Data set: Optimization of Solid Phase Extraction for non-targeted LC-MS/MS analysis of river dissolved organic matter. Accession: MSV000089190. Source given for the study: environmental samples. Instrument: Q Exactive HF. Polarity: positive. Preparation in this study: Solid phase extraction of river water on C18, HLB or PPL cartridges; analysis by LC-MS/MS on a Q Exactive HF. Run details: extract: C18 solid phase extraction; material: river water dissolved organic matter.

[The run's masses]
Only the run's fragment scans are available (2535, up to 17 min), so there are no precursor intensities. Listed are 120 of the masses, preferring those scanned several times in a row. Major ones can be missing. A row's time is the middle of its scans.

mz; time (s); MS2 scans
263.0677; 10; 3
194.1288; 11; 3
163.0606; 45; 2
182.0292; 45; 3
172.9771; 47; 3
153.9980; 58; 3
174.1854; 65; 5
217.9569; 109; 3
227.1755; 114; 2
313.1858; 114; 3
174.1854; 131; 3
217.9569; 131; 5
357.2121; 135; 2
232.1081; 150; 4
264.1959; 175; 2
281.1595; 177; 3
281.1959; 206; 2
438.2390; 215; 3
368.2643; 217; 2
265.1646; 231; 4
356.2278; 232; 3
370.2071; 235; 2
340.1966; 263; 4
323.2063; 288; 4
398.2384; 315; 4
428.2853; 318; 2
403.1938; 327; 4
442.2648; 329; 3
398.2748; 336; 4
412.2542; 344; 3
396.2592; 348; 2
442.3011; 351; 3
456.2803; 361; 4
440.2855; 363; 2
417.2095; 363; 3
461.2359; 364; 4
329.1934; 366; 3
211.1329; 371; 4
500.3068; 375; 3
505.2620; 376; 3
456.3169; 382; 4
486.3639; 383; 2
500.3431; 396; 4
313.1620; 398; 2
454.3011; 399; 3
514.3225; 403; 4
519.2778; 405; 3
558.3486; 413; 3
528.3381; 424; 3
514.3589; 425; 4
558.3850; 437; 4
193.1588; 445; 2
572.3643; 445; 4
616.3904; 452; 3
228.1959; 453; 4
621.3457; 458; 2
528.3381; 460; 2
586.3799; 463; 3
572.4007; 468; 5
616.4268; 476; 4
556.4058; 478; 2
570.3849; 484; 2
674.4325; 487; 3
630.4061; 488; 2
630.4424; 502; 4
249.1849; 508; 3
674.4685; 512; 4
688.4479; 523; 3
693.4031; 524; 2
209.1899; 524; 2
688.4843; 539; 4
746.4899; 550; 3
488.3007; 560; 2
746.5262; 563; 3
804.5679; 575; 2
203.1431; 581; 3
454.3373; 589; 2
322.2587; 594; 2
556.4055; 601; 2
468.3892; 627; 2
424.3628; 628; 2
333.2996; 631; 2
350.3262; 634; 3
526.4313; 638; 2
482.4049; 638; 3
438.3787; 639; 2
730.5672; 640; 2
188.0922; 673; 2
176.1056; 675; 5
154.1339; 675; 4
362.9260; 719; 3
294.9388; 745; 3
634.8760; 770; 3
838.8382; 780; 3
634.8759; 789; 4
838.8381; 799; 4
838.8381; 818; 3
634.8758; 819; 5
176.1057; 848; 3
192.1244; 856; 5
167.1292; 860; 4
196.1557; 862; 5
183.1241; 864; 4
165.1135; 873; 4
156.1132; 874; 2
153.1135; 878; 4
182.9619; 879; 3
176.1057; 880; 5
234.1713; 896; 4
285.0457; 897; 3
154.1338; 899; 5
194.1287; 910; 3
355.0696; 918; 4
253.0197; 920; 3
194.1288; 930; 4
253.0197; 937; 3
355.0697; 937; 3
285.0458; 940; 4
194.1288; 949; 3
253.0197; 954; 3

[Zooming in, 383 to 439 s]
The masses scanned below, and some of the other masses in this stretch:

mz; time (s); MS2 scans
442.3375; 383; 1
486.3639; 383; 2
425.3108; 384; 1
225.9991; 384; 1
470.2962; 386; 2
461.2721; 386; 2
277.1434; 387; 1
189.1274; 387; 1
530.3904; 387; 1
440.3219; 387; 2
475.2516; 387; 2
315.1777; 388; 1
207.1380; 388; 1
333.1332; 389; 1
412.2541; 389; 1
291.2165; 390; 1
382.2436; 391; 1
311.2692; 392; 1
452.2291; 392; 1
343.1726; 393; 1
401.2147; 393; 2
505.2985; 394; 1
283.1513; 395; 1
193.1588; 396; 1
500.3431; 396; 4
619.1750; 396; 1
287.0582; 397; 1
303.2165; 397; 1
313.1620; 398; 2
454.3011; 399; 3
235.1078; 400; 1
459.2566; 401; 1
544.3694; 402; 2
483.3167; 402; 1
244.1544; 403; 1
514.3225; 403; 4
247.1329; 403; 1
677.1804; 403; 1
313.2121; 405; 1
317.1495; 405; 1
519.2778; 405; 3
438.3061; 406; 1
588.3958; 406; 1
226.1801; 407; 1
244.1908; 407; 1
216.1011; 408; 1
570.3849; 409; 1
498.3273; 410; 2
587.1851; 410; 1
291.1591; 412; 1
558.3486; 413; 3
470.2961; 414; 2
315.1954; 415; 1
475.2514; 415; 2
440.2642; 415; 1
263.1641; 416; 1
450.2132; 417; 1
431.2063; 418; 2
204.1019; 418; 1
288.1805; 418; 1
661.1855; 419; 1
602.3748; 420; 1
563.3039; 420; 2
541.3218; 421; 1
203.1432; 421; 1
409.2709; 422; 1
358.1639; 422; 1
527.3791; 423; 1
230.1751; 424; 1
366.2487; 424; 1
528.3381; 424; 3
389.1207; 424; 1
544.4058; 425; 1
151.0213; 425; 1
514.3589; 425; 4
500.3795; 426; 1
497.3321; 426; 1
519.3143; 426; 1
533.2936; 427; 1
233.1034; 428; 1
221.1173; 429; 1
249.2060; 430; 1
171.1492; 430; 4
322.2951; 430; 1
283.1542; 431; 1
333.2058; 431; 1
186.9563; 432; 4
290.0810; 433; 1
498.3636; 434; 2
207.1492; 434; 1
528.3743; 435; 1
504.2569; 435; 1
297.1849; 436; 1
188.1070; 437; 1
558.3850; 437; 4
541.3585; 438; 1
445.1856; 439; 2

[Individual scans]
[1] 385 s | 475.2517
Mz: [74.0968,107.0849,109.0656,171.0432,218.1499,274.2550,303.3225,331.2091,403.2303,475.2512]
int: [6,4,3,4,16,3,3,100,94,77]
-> Best ion formula, uncertain: C21H40NaO10+. Confidence 0.56.
Peak assignments: 331.2091 C15H32NaO6+; 403.2303 C18H36NaO8+ loss of C3H4O2; 475.2512 C21H40NaO10+ (precursor)

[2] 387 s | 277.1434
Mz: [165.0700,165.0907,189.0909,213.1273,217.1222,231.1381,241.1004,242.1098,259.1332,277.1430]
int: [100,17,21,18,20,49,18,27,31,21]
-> Composition C16H21O4+; not identified further. Confidence 1.00.
Possible structures for C16H20O4 [M+H]+ (probability): CC1=C(C)C(=O)C(CCC2(C)CCC(=O)O2)=C(C)C1=O 0.04; CC(=CCC1=C(C)C(=O)C(C)=C(C)C1=O)CCC(=O)O 0.04; CC1=C2CC3(C)C(=CC(O)C(O)C3C)C(C)=C2OC1=O 0.04; something else 0.88
Peak assignments: 165.0700 C13H9+; 165.0907 C10H13O2+; 189.0909 C12H13O2+ loss of C4H8O2; 213.1273 C15H17O+ loss of CH2O2 + H2O; 217.1222 C14H17O2+ loss of C2H4O2; 231.1381 C15H19O2+ loss of CH2O2; 259.1332 C16H19O3+ loss of H2O; 277.1430 C16H21O4+ (precursor)

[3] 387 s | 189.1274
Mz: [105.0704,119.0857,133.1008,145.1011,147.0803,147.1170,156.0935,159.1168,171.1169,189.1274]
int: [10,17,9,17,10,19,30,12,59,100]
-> Composition C13H17O+; not identified further. Confidence 1.00.
Peak assignments: 105.0704 C8H9+ loss of C5H8O; 119.0857 C9H11+ loss of C4H6O; 133.1008 C10H13+ loss of C3H4O; 145.1011 C11H13+ loss of C2H4O; 147.0803 C10H11O+ loss of C3H6; 147.1170 C11H15+ loss of C2H2O; 156.0935 C12H12+•; 159.1168 C12H15+ loss of CH2O; 171.1169 C13H15+ loss of H2O; 189.1274 C13H17O+ (precursor)

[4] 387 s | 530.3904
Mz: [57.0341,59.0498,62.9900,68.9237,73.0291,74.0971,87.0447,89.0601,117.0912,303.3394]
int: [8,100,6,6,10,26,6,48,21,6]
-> Best ion formula, uncertain: C25H56NO10+. Confidence 0.77.
Peak assignments: 57.0341 C3H5O+; 59.0498 C3H7O+; 73.0291 C3H5O2+; 87.0447 C4H7O2+; 89.0601 C4H9O2+; 117.0912 C6H13O2+

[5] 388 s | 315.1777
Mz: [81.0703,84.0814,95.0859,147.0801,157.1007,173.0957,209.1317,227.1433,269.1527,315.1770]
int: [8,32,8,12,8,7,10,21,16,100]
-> Fragments with one fitting formula: 95.0859 C7H11+, 81.0703 C6H9+. No confident formula. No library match.

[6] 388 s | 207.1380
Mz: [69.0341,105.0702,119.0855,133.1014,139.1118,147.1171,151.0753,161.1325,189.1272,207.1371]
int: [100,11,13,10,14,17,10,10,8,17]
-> Likely formula C13H18O2 ([M+H]+, ion C13H19O2+). Confidence 0.85.
Possible structures for C13H18O2 [M+H]+ (probability): alpha-3-Oxo-damascone, CC=CC(=O)C1C(C)=CC(=O)CC1(C)C 0.26; CC=CC(=O)C1C(C)(C)CC=C2OC21C 0.04; CC=CC(=O)C12OC(C=C1C)CC2(C)C 0.03; something else 0.67
Peak assignments: 69.0341 C4H5O+; 105.0702 C8H9+; 119.0855 C9H11+ loss of C4H8O2; 133.1014 C10H13+ loss of C3H6O2; 139.1118 C9H15O+ loss of C4H4O; 147.1171 C11H15+ loss of C2H4O2; 151.0753 C9H11O2+ loss of C4H8; 161.1325 C12H17+ loss of CH2O2; 189.1272 C13H17O+ loss of H2O; 207.1371 C13H19O2+ (precursor)

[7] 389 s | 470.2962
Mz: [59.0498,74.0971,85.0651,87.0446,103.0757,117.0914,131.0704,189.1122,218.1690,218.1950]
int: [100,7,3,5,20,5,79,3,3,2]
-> Likely formula C21H40O10 ([M+NH4]+, ion C21H44NO10+). Confidence 0.82.
Peak assignments: 59.0498 C3H7O+; 87.0446 C4H7O2+; 103.0757 C5H11O2+; 117.0914 C6H13O2+; 131.0704 C6H11O3+

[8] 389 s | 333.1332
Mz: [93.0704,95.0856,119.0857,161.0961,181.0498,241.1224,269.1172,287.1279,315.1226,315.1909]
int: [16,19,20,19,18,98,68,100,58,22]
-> Likely formula C18H20O6 ([M+H]+, ion C18H21O6+). Confidence 0.80.
Peak assignments: 93.0704 C7H9+; 95.0856 C7H11+; 119.0857 C9H11+; 161.0961 C11H13O+; 181.0498 C9H9O4+; 241.1224 C16H17O2+ loss of C2H4O4; 269.1172 C17H17O3+ loss of CH2O2 + H2O; 287.1279 C17H19O4+ loss of CH2O2; 315.1226 C18H19O5+ loss of H2O

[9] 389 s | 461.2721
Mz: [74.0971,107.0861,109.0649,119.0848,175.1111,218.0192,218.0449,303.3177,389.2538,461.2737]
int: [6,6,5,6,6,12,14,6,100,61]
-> Likely formula C21H42O9 ([M+Na]+, ion C21H42NaO9+). This ion alone may not settle the call. Confidence 0.90.
Peak assignments: 107.0861 C8H11+; 109.0649 C7H9O+; 119.0848 C9H11+; 175.1111 C12H15O+; 389.2538 C20H37O7+; 461.2737 C21H42NaO9+ (precursor)

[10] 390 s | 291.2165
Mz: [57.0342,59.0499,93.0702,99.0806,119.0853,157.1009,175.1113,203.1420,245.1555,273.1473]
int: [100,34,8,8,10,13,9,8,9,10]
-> Likely formula C15H30O5 ([M+H]+, ion C15H31O5+). Confidence 0.90.
Possible structures for C15H30O5 [M+H]+ (probability): C=CCOCC(C)OCC(C)OCC(C)OCC(C)O 0.32; something else 0.68
Peak assignments: 57.0342 C3H5O+; 59.0499 C3H7O+; 93.0702 C7H9+; 99.0806 C6H11O+; 119.0853 C9H11+; 157.1009 C12H13+; 175.1113 C12H15O+

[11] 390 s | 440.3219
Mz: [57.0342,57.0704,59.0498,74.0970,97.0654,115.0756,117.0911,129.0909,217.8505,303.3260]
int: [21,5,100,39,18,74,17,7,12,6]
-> Best ion formula, uncertain: C21H46NO8+. Confidence 0.61.
Peak assignments: 57.0342 C3H5O+; 57.0704 C4H9+; 59.0498 C3H7O+; 97.0654 C6H9O+; 115.0756 C6H11O2+; 117.0911 C6H13O2+; 129.0909 C7H13O2+

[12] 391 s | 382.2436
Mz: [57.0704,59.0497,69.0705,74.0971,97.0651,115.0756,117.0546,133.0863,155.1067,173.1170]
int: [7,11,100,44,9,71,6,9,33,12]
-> Composition C17H36NO8+; not identified further. Confidence 0.94.
Peak assignments: 57.0704 C4H9+; 59.0497 C3H7O+; 69.0705 C5H9+; 97.0651 C6H9O+; 115.0756 C6H11O2+; 117.0546 C5H9O3+; 133.0863 C6H13O3+; 155.1067 C9H15O2+; 173.1170 C9H17O3+

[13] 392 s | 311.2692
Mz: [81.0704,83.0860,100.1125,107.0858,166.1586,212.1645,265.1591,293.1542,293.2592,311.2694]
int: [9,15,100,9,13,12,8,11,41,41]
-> Likely formula C18H34N2O2 ([M+H]+, ion C18H35N2O2+). Confidence 0.85.
Possible structures for C18H34N2O2 [M+H]+ (probability): 1,8-diazacycloicosane-9,20-dione, O=C1CCCCCCCCCCC(=O)NCCCCCCN1 0.53; something else 0.47
Peak assignments: 81.0704 C6H9+; 83.0860 C6H11+; 100.1125 C6H14N+; 107.0858 C8H11+; 166.1586 C11H20N+; 212.1645 C12H22NO2+ loss of C6H13N; 293.2592 C18H33N2O+ loss of H2O; 311.2694 C18H35N2O2+ (precursor)

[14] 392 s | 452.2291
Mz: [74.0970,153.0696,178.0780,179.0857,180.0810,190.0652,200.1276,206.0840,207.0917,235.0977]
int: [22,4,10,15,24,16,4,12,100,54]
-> Neutral formula C24H29N5O4 ([M+H]+); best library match Valeryl-4-hydroxyvalsartan, SMILES CC(O)CCC(=O)N(Cc1ccc(-c2ccccc2-c2nn[nH]n2)cc1)C(C(=O)O)C(C)C. Class: Organic acids and derivatives > Carboxylic acids and derivatives.
Peak assignments: 153.0696 C12H9+; 179.0857 C14H11+; 180.0810 C13H10N+; 190.0652 C14H8N+; 200.1276 C10H18NO3+; 206.0840 C14H10N2+•; 207.0917 C14H11N2+

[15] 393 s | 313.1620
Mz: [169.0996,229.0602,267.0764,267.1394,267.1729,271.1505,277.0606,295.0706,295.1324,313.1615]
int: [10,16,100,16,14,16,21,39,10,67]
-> No confident formula. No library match.

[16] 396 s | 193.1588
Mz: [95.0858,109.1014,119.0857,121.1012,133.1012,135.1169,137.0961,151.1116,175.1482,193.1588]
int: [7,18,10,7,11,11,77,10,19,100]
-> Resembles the [M+H]+ spectrum of Cashmeran (CC1C(C)(C)C2=C(C(=O)CCC2)C1(C)C, m/z 207.1743); the precursor differs by -CH2. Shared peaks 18, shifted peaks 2. So [M+H]+ of C13H20O. Reads as one CH2 fewer (demethylated form or lower homolog). The scaffold is a hypothesis.
Peak assignments: 95.0858 C7H11+ loss of C6H10O; 109.1014 C8H13+ loss of C5H8O; 119.0857 C9H11+ loss of C4H10O; 121.1012 C9H13+ loss of C4H8O; 133.1012 C10H13+ loss of C3H8O; 135.1169 C10H15+ loss of C3H6O; 137.0961 C9H13O+ loss of C4H8; 151.1116 C10H15O+ loss of C3H6; 175.1482 C13H19+ loss of H2O; 193.1588 C13H21O+ (precursor)

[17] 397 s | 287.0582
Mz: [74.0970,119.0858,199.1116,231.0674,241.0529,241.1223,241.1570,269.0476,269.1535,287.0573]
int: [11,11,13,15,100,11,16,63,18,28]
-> Composition C15H12ClN2O2+; not identified further. Confidence 1.00.
Peak assignments: 241.0529 C14H10ClN2+ loss of CH2O2; 269.0476 C15H10ClN2O+ loss of H2O; 287.0573 C15H12ClN2O2+ (precursor)

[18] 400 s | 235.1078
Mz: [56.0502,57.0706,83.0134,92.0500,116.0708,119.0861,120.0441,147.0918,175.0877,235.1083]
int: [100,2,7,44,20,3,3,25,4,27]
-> Composition C12H15N2O3+; not identified further. Confidence 0.99.
Peak assignments: 56.0502 C3H6N+; 83.0134 C4H3O2+; 92.0500 C6H6N+; 116.0708 C5H10NO2+; 147.0918 C9H11N2+ loss of C3H4O3; 235.1083 C12H15N2O3+ (precursor)

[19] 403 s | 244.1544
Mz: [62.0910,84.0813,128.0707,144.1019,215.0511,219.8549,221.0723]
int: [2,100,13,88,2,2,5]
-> Composition C12H22NO4+; not identified further. Confidence 1.00. Class: Piperidines.
Peak assignments: 84.0813 C5H10N+; 128.0707 C6H10NO2+; 144.1019 C7H14NO2+

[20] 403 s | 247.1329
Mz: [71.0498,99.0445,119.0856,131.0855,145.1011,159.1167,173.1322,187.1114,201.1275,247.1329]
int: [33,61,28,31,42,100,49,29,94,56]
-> Composition C15H19O3+; not identified further. Confidence 1.00.
Peak assignments: 71.0498 C4H7O+; 99.0445 C5H7O2+; 119.0856 C9H11+; 131.0855 C10H11+; 145.1011 C11H13+; 159.1167 C12H15+ loss of C3H4O3; 173.1322 C13H17+ loss of C2H2O3; 187.1114 C13H15O+ loss of C2H4O2; 201.1275 C14H17O+ loss of CH2O2; 247.1329 C15H19O3+ (precursor)

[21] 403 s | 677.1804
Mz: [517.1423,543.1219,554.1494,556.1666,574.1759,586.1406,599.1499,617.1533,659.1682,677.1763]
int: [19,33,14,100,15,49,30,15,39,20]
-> Formula only (level 4): C27H29FN8O10S, [M+H]+.
Peak assignments: 556.1666 C26H27FN5O6S+; 586.1406 C26H25FN5O8S+ loss of CH5N3O2; 617.1533 C25H27N7O10S+•; 659.1682 C27H28FN8O9S+ loss of H2O; 677.1763 C27H30FN8O10S+ (precursor)

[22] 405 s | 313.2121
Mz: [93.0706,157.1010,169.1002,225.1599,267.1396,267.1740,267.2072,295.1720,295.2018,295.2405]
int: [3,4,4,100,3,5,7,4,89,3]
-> Composition C16H29N2O4+; not identified further. Confidence 0.98.
Peak assignments: 225.1599 C12H21N2O2+ loss of C4H8O2; 267.2072 C15H27N2O2+ loss of CH2O2; 295.2018 C16H27N2O3+ loss of H2O

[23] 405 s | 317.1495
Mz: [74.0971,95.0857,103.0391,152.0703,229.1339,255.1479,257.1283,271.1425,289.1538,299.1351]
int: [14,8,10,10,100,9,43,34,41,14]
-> Composition C17H21N2O4+; not identified further. Confidence 0.99.
Peak assignments: 74.0971 C4H12N+; 95.0857 C7H11+; 103.0391 C4H7O3+; 152.0703 C8H10NO2+; 229.1339 C14H17N2O+ loss of C3H4O3; 257.1283 C15H17N2O2+ loss of C2H4O2

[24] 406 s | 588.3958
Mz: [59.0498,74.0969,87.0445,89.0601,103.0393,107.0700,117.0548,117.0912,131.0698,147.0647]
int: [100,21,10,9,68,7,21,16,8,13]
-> Composition C27H58NO12+; not identified further. Confidence 0.96. Class: Carboxylic acids and derivatives.
Peak assignments: 59.0498 C3H7O+; 87.0445 C4H7O2+; 89.0601 C4H9O2+; 103.0393 C4H7O3+; 107.0700 C4H11O3+; 117.0548 C5H9O3+; 117.0912 C6H13O2+; 131.0698 C6H11O3+; 147.0647 C6H11O4+

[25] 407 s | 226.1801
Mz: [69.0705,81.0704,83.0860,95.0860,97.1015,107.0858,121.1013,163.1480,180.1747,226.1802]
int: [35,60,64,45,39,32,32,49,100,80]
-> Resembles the [M+H-H2O]+ spectrum of FA 13:1;O2 (m/z 227.1642); the precursor differs by +HN -O. (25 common, 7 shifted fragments) That gives C13H24NO2+. Reads as O replaced by NH (such as acid to amide). The link is tentative.
Peak assignments: 69.0705 C5H9+; 81.0704 C6H9+; 83.0860 C6H11+; 95.0860 C7H11+; 97.1015 C7H13+; 107.0858 C8H11+; 121.1013 C9H13+; 163.1480 C12H19+ loss of CH5NO2; 180.1747 C12H22N+ loss of CH2O2; 226.1802 C13H24NO2+ (precursor)

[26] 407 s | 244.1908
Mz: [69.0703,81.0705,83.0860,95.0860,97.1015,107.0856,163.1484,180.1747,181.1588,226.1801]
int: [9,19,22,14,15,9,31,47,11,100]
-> Likely formula C13H25NO3 ([M+H]+, ion C13H26NO3+). Confidence 0.98. Class: Fatty Acyls.
Possible structures for C13H25NO3 [M+H]+ (probability): 13-amino-13-oxotridecanoic acid, NC(=O)CCCCCCCCCCCC(=O)O (in silico) 0.21; something else 0.79
Peak assignments: 69.0703 C5H9+; 81.0705 C6H9+; 83.0860 C6H11+; 95.0860 C7H11+; 97.1015 C7H13+; 107.0856 C8H11+; 163.1484 C12H19+; 180.1747 C12H22N+ loss of CH2O2 + H2O; 181.1588 C12H21O+ loss of CH5NO2; 226.1801 C13H24NO2+ loss of H2O

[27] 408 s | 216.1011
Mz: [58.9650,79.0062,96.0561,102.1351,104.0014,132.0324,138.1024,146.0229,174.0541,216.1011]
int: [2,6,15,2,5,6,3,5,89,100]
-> Atrazine, C8H14ClN5, [M+H]+, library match (level 2). SMILES CCNc1nc(Cl)nc(NC(C)C)n1.
Peak assignments: 96.0561 C4H6N3+; 132.0324 C4H7ClN3+ loss of C4H8N2; 138.1024 C7H12N3+ loss of CH3ClN2; 174.0541 C5H9ClN5+ loss of C3H6; 216.1011 C8H15ClN5+ (precursor)

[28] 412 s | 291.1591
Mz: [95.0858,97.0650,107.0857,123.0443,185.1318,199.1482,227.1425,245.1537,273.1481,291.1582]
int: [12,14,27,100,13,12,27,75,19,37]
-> Composition C17H23O4+; not identified further. Confidence 0.99.
Peak assignments: 95.0858 C7H11+; 97.0650 C6H9O+; 107.0857 C8H11+; 123.0443 C7H7O2+; 185.1318 C14H17+; 199.1482 C15H19+ loss of C2H4O4; 227.1425 C16H19O+ loss of CH2O2 + H2O; 245.1537 C16H21O2+ loss of CH2O2; 273.1481 C17H21O3+ loss of H2O; 291.1582 C17H23O4+ (precursor)

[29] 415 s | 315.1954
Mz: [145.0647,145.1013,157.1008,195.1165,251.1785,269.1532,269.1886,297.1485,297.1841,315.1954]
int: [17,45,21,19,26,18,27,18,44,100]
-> Composition C20H27O3+; not identified further. Confidence 1.00.
Peak assignments: 145.0647 C10H9O+; 145.1013 C11H13+; 157.1008 C12H13+; 195.1165 C15H15+; 269.1532 C18H21O2+ loss of C2H6O; 315.1954 C20H27O3+ (precursor)

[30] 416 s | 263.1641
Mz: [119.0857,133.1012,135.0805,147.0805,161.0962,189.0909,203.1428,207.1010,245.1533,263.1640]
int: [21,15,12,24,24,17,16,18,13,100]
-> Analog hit: artemisinin | CC1CCC2C(C)C(=O)OC3OC4(C)CCC1C32OO4 | [M+H-H2O]+ | delta -1.9793 | +CH2 -O. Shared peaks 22, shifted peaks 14. Ion formula C16H23O3+. The scaffold is a hypothesis.
Peak assignments: 119.0857 C9H11+; 133.1012 C10H13+; 135.0805 C9H11O+; 147.0805 C10H11O+; 161.0962 C11H13O+; 189.0909 C12H13O2+ loss of C4H10O; 203.1428 C14H19O+ loss of C2H4O2; 207.1010 C12H15O3+ loss of C4H8; 245.1533 C16H21O2+ loss of H2O; 263.1640 C16H23O3+ (precursor)

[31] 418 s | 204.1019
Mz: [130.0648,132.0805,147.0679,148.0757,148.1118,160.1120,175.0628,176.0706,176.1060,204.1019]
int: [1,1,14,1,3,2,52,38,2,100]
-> Likely formula C12H13NO2 ([M+H]+, ion C12H14NO2+). Confidence 0.99. Class: Coumarins and derivatives.
Peak assignments: 147.0679 C9H9NO+•; 148.1118 C10H14N+ loss of C2O2; 175.0628 C10H9NO2+•; 176.0706 C10H10NO2+ loss of C2H4; 204.1019 C12H14NO2+ (precursor)

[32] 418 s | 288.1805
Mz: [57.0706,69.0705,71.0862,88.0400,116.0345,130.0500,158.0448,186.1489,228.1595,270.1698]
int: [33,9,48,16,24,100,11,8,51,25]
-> Likely formula C14H25NO5 ([M+H]+, ion C14H26NO5+). Confidence 0.99. Class: Carboxylic acids and derivatives.
Peak assignments: 57.0706 C4H9+; 69.0705 C5H9+; 71.0862 C5H11+; 88.0400 C3H6NO2+; 116.0345 C4H6NO3+; 130.0500 C5H8NO3+; 158.0448 C6H8NO4+; 186.1489 C10H20NO2+; 228.1595 C12H22NO3+ loss of C2H4O2; 270.1698 C14H24NO4+ loss of H2O

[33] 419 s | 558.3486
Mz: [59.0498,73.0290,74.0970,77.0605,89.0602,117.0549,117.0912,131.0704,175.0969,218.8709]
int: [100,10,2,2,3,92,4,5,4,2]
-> Likely formula C25H48O12 ([M+NH4]+, ion C25H52NO12+). Confidence 0.90.
Peak assignments: 59.0498 C3H7O+; 73.0290 C3H5O2+; 117.0549 C5H9O3+; 131.0704 C6H11O3+

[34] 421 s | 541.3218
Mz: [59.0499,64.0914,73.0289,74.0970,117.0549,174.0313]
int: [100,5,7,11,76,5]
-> Composition C25H49O12+; not identified further. This ion alone may not settle the call. Confidence 0.91.
Peak assignments: 59.0499 C3H7O+; 73.0289 C3H5O2+; 117.0549 C5H9O3+

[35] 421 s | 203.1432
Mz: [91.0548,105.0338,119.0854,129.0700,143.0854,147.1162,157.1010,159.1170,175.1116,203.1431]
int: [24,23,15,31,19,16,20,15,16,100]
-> Composition C14H19O+; not identified further. Confidence 1.00.
Possible structures for C14H18O [M+H]+ (probability): Jasminaldehyde, CCCCCC(C=O)=Cc1ccccc1 0.13; something else 0.87
Peak assignments: 91.0548 C7H7+; 105.0338 C7H5O+ loss of C7H14; 119.0854 C9H11+ loss of C5H8O; 129.0700 C10H9+ loss of C4H10O; 143.0854 C11H11+ loss of C3H8O; 147.1162 C11H15+ loss of C3H4O; 157.1010 C12H13+ loss of C2H6O; 159.1170 C12H15+ loss of C2H4O; 175.1116 C12H15O+ loss of C2H4; 203.1431 C14H19O+ (precursor)

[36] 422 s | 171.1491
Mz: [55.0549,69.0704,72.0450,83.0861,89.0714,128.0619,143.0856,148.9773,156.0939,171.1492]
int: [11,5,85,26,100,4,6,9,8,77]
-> Likely formula C9H18N2O ([M+H]+, ion C9H19N2O+). Confidence 0.89.
Possible structures for C9H18N2O [M+H]+ (probability): 3-Cyclohexyl-1,1-dimethylurea, CN(C)C(=O)NC1CCCCC1 0.23; something else 0.77
Peak assignments: 55.0549 C4H7+; 69.0704 C5H9+; 72.0450 C3H6NO+ loss of C6H13N; 83.0861 C6H11+ loss of C3H8N2O; 89.0714 C3H9N2O+ loss of C6H10; 171.1492 C9H19N2O+ (precursor)

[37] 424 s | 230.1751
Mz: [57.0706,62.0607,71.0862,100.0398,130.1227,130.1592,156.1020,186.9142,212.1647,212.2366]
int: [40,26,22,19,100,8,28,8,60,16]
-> Likely Icaridin, CCC(C)OC(=O)N1CCCCC1CCO (C12H23NO3, [M+H]+). Confidence 0.72. Class: Piperidines.
Possible structures for C12H23NO3 [M+H]+ (probability): Icaridin, CCC(C)OC(=O)N1CCCCC1CCO 0.72; something else 0.28
Peak assignments: 57.0706 C4H9+ (piece *C(C)CC); 62.0607 C2H8NO+; 71.0862 C5H11+; 100.0398 C4H6NO2+; 130.1227 C7H16NO+ (piece *N1CCCCC1CCO); 130.1592 C8H20N+; 156.1020 C8H14NO2+ (piece *C(=O)N1CCCCC1CCO); 212.1647 C12H22NO2+ loss of H2O

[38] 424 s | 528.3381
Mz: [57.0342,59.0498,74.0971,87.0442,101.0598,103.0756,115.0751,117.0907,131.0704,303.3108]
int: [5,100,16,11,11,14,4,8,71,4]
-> Likely formula C24H46O11 ([M+NH4]+, ion C24H50NO11+). Confidence 0.86.
Peak assignments: 57.0342 C3H5O+; 59.0498 C3H7O+; 87.0442 C4H7O2+; 101.0598 C5H9O2+; 103.0756 C5H11O2+; 117.0907 C6H13O2+; 131.0704 C6H11O3+

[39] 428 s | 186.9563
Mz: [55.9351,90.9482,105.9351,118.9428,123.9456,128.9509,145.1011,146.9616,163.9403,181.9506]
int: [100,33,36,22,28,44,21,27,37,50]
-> Reads as inorganic or metal-containing ion. Confidence 0.80.

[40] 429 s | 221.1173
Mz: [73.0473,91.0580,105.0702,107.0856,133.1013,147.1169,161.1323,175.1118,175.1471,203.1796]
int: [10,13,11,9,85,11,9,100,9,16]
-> Likely formula C13H16O3 ([M+H]+, ion C13H17O3+). Confidence 0.87.
Peak assignments: 105.0702 C8H9+; 107.0856 C8H11+; 133.1013 C10H13+ loss of C3H4O3; 147.1169 C11H15+ loss of C2H2O3; 175.1118 C12H15O+ loss of CH2O2

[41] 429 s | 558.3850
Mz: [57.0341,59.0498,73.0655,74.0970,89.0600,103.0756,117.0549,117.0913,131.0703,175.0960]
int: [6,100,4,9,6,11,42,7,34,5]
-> Likely formula C26H52O11 ([M+NH4]+, ion C26H56NO11+). Confidence 0.86.
Possible structures for C26H52O11 [M+NH4]+ (probability): CC(O)COC(C)COC(C)COC(C)COC(C)COC(C)COC(C)COC(C)COCC(=O)O (in silico) 0.11; CC(CO)OCC(C)OCC(C)OCC(C)OCC(C)OCC(C)OCC(C)OCC(C)OCC(=O)O (in silico) 0.03; something else 0.86
Peak assignments: 57.0341 C3H5O+; 59.0498 C3H7O+; 73.0655 C4H9O+; 89.0600 C4H9O2+; 103.0756 C5H11O2+; 117.0549 C5H9O3+; 117.0913 C6H13O2+; 131.0703 C6H11O3+; 175.0960 C8H15O4+

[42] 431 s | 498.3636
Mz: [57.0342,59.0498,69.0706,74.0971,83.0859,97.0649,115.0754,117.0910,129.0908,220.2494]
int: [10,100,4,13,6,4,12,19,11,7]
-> Likely formula C24H48O9 ([M+NH4]+, ion C24H52NO9+). Confidence 0.82. Class: Organooxygen compounds. This scan alone may not settle the call.
Peak assignments: 57.0342 C3H5O+; 59.0498 C3H7O+; 69.0706 C5H9+; 83.0859 C6H11+; 97.0649 C6H9O+; 115.0754 C6H11O2+; 117.0910 C6H13O2+; 129.0908 C7H13O2+

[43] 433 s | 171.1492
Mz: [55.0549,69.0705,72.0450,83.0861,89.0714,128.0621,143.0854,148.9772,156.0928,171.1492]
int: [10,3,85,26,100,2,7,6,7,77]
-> Likely formula C9H18N2O ([M+H]+, ion C9H19N2O+). Confidence 0.90.
Possible structures for C9H18N2O [M+H]+ (probability): 3-Cyclohexyl-1,1-dimethylurea, CN(C)C(=O)NC1CCCCC1 0.24; something else 0.76
Peak assignments: 55.0549 C4H7+; 72.0450 C3H6NO+ loss of C6H13N; 83.0861 C6H11+ loss of C3H8N2O; 89.0714 C3H9N2O+ loss of C6H10; 171.1492 C9H19N2O+ (precursor)

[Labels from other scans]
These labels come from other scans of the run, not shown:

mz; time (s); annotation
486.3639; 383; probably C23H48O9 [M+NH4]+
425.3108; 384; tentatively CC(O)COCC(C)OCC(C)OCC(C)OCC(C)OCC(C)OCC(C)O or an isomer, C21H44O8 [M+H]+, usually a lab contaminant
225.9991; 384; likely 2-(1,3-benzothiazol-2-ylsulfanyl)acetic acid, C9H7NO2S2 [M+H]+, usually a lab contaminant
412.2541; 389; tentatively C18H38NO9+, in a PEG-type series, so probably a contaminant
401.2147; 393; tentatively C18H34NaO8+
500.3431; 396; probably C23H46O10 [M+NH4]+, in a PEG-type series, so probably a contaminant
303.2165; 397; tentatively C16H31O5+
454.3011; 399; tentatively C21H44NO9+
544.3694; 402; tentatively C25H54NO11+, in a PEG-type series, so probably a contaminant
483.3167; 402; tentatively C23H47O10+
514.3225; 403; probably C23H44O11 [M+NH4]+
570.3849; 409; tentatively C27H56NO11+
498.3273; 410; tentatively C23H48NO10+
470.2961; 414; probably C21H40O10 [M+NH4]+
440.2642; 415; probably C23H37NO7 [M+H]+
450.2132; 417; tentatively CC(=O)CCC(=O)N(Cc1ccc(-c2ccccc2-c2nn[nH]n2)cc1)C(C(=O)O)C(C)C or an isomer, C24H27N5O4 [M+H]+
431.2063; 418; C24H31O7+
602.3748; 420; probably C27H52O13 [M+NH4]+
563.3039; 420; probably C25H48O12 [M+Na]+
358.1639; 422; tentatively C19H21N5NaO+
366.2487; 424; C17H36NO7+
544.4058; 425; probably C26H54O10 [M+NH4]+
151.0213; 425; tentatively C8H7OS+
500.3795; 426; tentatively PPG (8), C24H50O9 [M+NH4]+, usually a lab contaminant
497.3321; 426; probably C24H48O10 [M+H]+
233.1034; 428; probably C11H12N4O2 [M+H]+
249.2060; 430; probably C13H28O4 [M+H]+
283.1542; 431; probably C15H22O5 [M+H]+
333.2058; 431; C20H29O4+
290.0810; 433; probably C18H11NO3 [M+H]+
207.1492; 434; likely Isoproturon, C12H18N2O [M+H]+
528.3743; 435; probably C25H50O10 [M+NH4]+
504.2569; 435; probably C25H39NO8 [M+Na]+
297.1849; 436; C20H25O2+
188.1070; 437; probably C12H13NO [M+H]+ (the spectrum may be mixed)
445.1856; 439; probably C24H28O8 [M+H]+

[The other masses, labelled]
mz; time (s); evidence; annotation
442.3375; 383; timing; probably [M+NH4]+ of the molecule that gives 425.3108 (tentatively CC(O)COCC(C)OCC(C)OCC(C)OCC(C)OCC(C)OCC(C)O or an isomer), usually a lab contaminant
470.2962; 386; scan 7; probably C21H40O10 [M+NH4]+
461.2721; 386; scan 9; probably C21H42O9 [M+Na]+
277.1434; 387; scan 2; C16H21O4+
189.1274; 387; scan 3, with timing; probably [M+H-H2O]+ of the molecule that gives 207.1380 (C13H18O2)
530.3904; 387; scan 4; tentatively C25H56NO10+
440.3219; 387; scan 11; tentatively C21H46NO8+
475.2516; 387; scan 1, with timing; probably [M+Na]+ of the molecule that gives 470.2962 (C21H40O10)
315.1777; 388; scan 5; unlabelled
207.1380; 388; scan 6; probably C13H18O2 [M+H]+
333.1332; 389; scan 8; probably C18H20O6 [M+H]+
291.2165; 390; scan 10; probably C15H30O5 [M+H]+
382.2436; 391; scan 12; C17H36NO8+
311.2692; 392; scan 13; probably C18H34N2O2 [M+H]+
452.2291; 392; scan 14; putatively Valeryl-4-hydroxyvalsartan, C24H29N5O4 [M+H]+
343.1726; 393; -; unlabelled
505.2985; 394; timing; probably [M+Na]+ of the molecule that gives 500.3431 (C23H46O10), in a PEG-type series, so probably a contaminant
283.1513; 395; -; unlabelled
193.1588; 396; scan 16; probably C13H20O [M+H]+
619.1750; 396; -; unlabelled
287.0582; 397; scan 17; C15H12ClN2O2+
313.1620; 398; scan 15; unlabelled
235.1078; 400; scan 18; C12H15N2O3+
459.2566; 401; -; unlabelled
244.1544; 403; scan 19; C12H22NO4+
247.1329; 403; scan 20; C15H19O3+
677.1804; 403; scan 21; probably C27H29FN8O10S [M+H]+
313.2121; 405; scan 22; C16H29N2O4+
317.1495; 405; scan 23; C17H21N2O4+
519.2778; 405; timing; probably [M+Na]+ of the molecule that gives 514.3225 (C23H44O11)
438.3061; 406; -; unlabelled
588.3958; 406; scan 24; C27H58NO12+, in a PEG-type series, so probably a contaminant
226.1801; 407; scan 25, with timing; probably [M+H-H2O]+ of the molecule that gives 244.1908 (C13H25NO3)
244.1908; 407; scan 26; probably C13H25NO3 [M+H]+
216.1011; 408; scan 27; putatively Atrazine, C8H14ClN5 [M+H]+
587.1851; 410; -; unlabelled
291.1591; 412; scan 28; C17H23O4+
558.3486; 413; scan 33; probably C25H48O12 [M+NH4]+
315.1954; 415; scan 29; C20H27O3+
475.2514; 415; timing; probably [M+Na]+ of the molecule that gives 470.2961 (C21H40O10)
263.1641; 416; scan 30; C16H23O3+
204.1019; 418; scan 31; probably C12H13NO2 [M+H]+
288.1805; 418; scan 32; probably C14H25NO5 [M+H]+
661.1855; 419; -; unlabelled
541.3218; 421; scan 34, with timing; probably [M+H]+ of the molecule that gives 563.3039 (C25H48O12)
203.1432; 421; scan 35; C14H19O+
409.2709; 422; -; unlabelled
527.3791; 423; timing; probably [M+H]+ of the molecule that gives 544.4058 (C26H54O10)
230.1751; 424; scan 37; likely Icaridin, C12H23NO3 [M+H]+
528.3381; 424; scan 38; probably C24H46O11 [M+NH4]+
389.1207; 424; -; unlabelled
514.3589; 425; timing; probably [M+NH4]+ of the molecule that gives 497.3321 (C24H48O10)
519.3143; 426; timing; probably [M+Na]+ of the molecule that gives 497.3321 (C24H48O10)
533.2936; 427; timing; probably [M+Na]+ of the molecule that gives 528.3381 (C24H46O11)
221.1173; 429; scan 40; probably C13H16O3 [M+H]+
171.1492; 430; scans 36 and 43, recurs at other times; probably C9H18N2O [M+H]+ (perhaps background, or a peak's tail)
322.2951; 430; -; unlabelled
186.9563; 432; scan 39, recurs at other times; probably an inorganic or metal-containing ion (perhaps background, or a peak's tail)
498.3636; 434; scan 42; probably C24H48O9 [M+NH4]+
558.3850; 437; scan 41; probably C26H52O11 [M+NH4]+
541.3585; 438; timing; probably [M+H]+ of the molecule that gives 558.3850 (C26H52O11)

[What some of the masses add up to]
- At 384 s, 2 masses probably come from one molecule, tentatively CC(O)COCC(C)OCC(C)OCC(C)OCC(C)OCC(C)OCC(C)O or an isomer (C21H44O8), usually a lab contaminant: 425.3108 [M+H]+ and 442.3375 [M+NH4]+.
- At 386 s, 2 masses probably come from one molecule, C21H40O10: 470.2962 [M+NH4]+ and 475.2516 [M+Na]+.
- At 388 s, 2 masses probably come from one molecule, C13H18O2: 207.1380 [M+H]+ and 189.1274 [M+H-H2O]+.
- At 396 s, 2 masses probably come from one molecule, C23H46O10, in a PEG-type series, so probably a contaminant: 500.3431 [M+NH4]+ and 505.2985 [M+Na]+.
- At 403 s, 2 masses probably come from one molecule, C23H44O11: 514.3225 [M+NH4]+ and 519.2778 [M+Na]+.
- At 407 s, 2 masses probably come from one molecule, C13H25NO3: 244.1908 [M+H]+ and 226.1801 [M+H-H2O]+.
- At 414 s, 2 masses probably come from one molecule, C21H40O10: 470.2961 [M+NH4]+ and 475.2514 [M+Na]+.
- At 420 s, 2 masses probably come from one molecule, C25H48O12: 563.3039 [M+Na]+ and 541.3218 [M+H]+.
- At 424 s, 2 masses probably come from one molecule, C24H46O11: 528.3381 [M+NH4]+ and 533.2936 [M+Na]+.
- At 425 s, 2 masses probably come from one molecule, C26H54O10: 544.4058 [M+NH4]+ and 527.3791 [M+H]+.
- At 426 s, 3 masses probably come from one molecule, C24H48O10: 497.3321 [M+H]+, 519.3143 [M+Na]+ and 514.3589 [M+NH4]+.
- At 437 s, 2 masses probably come from one molecule, C26H52O11: 558.3850 [M+NH4]+ and 541.3585 [M+H]+.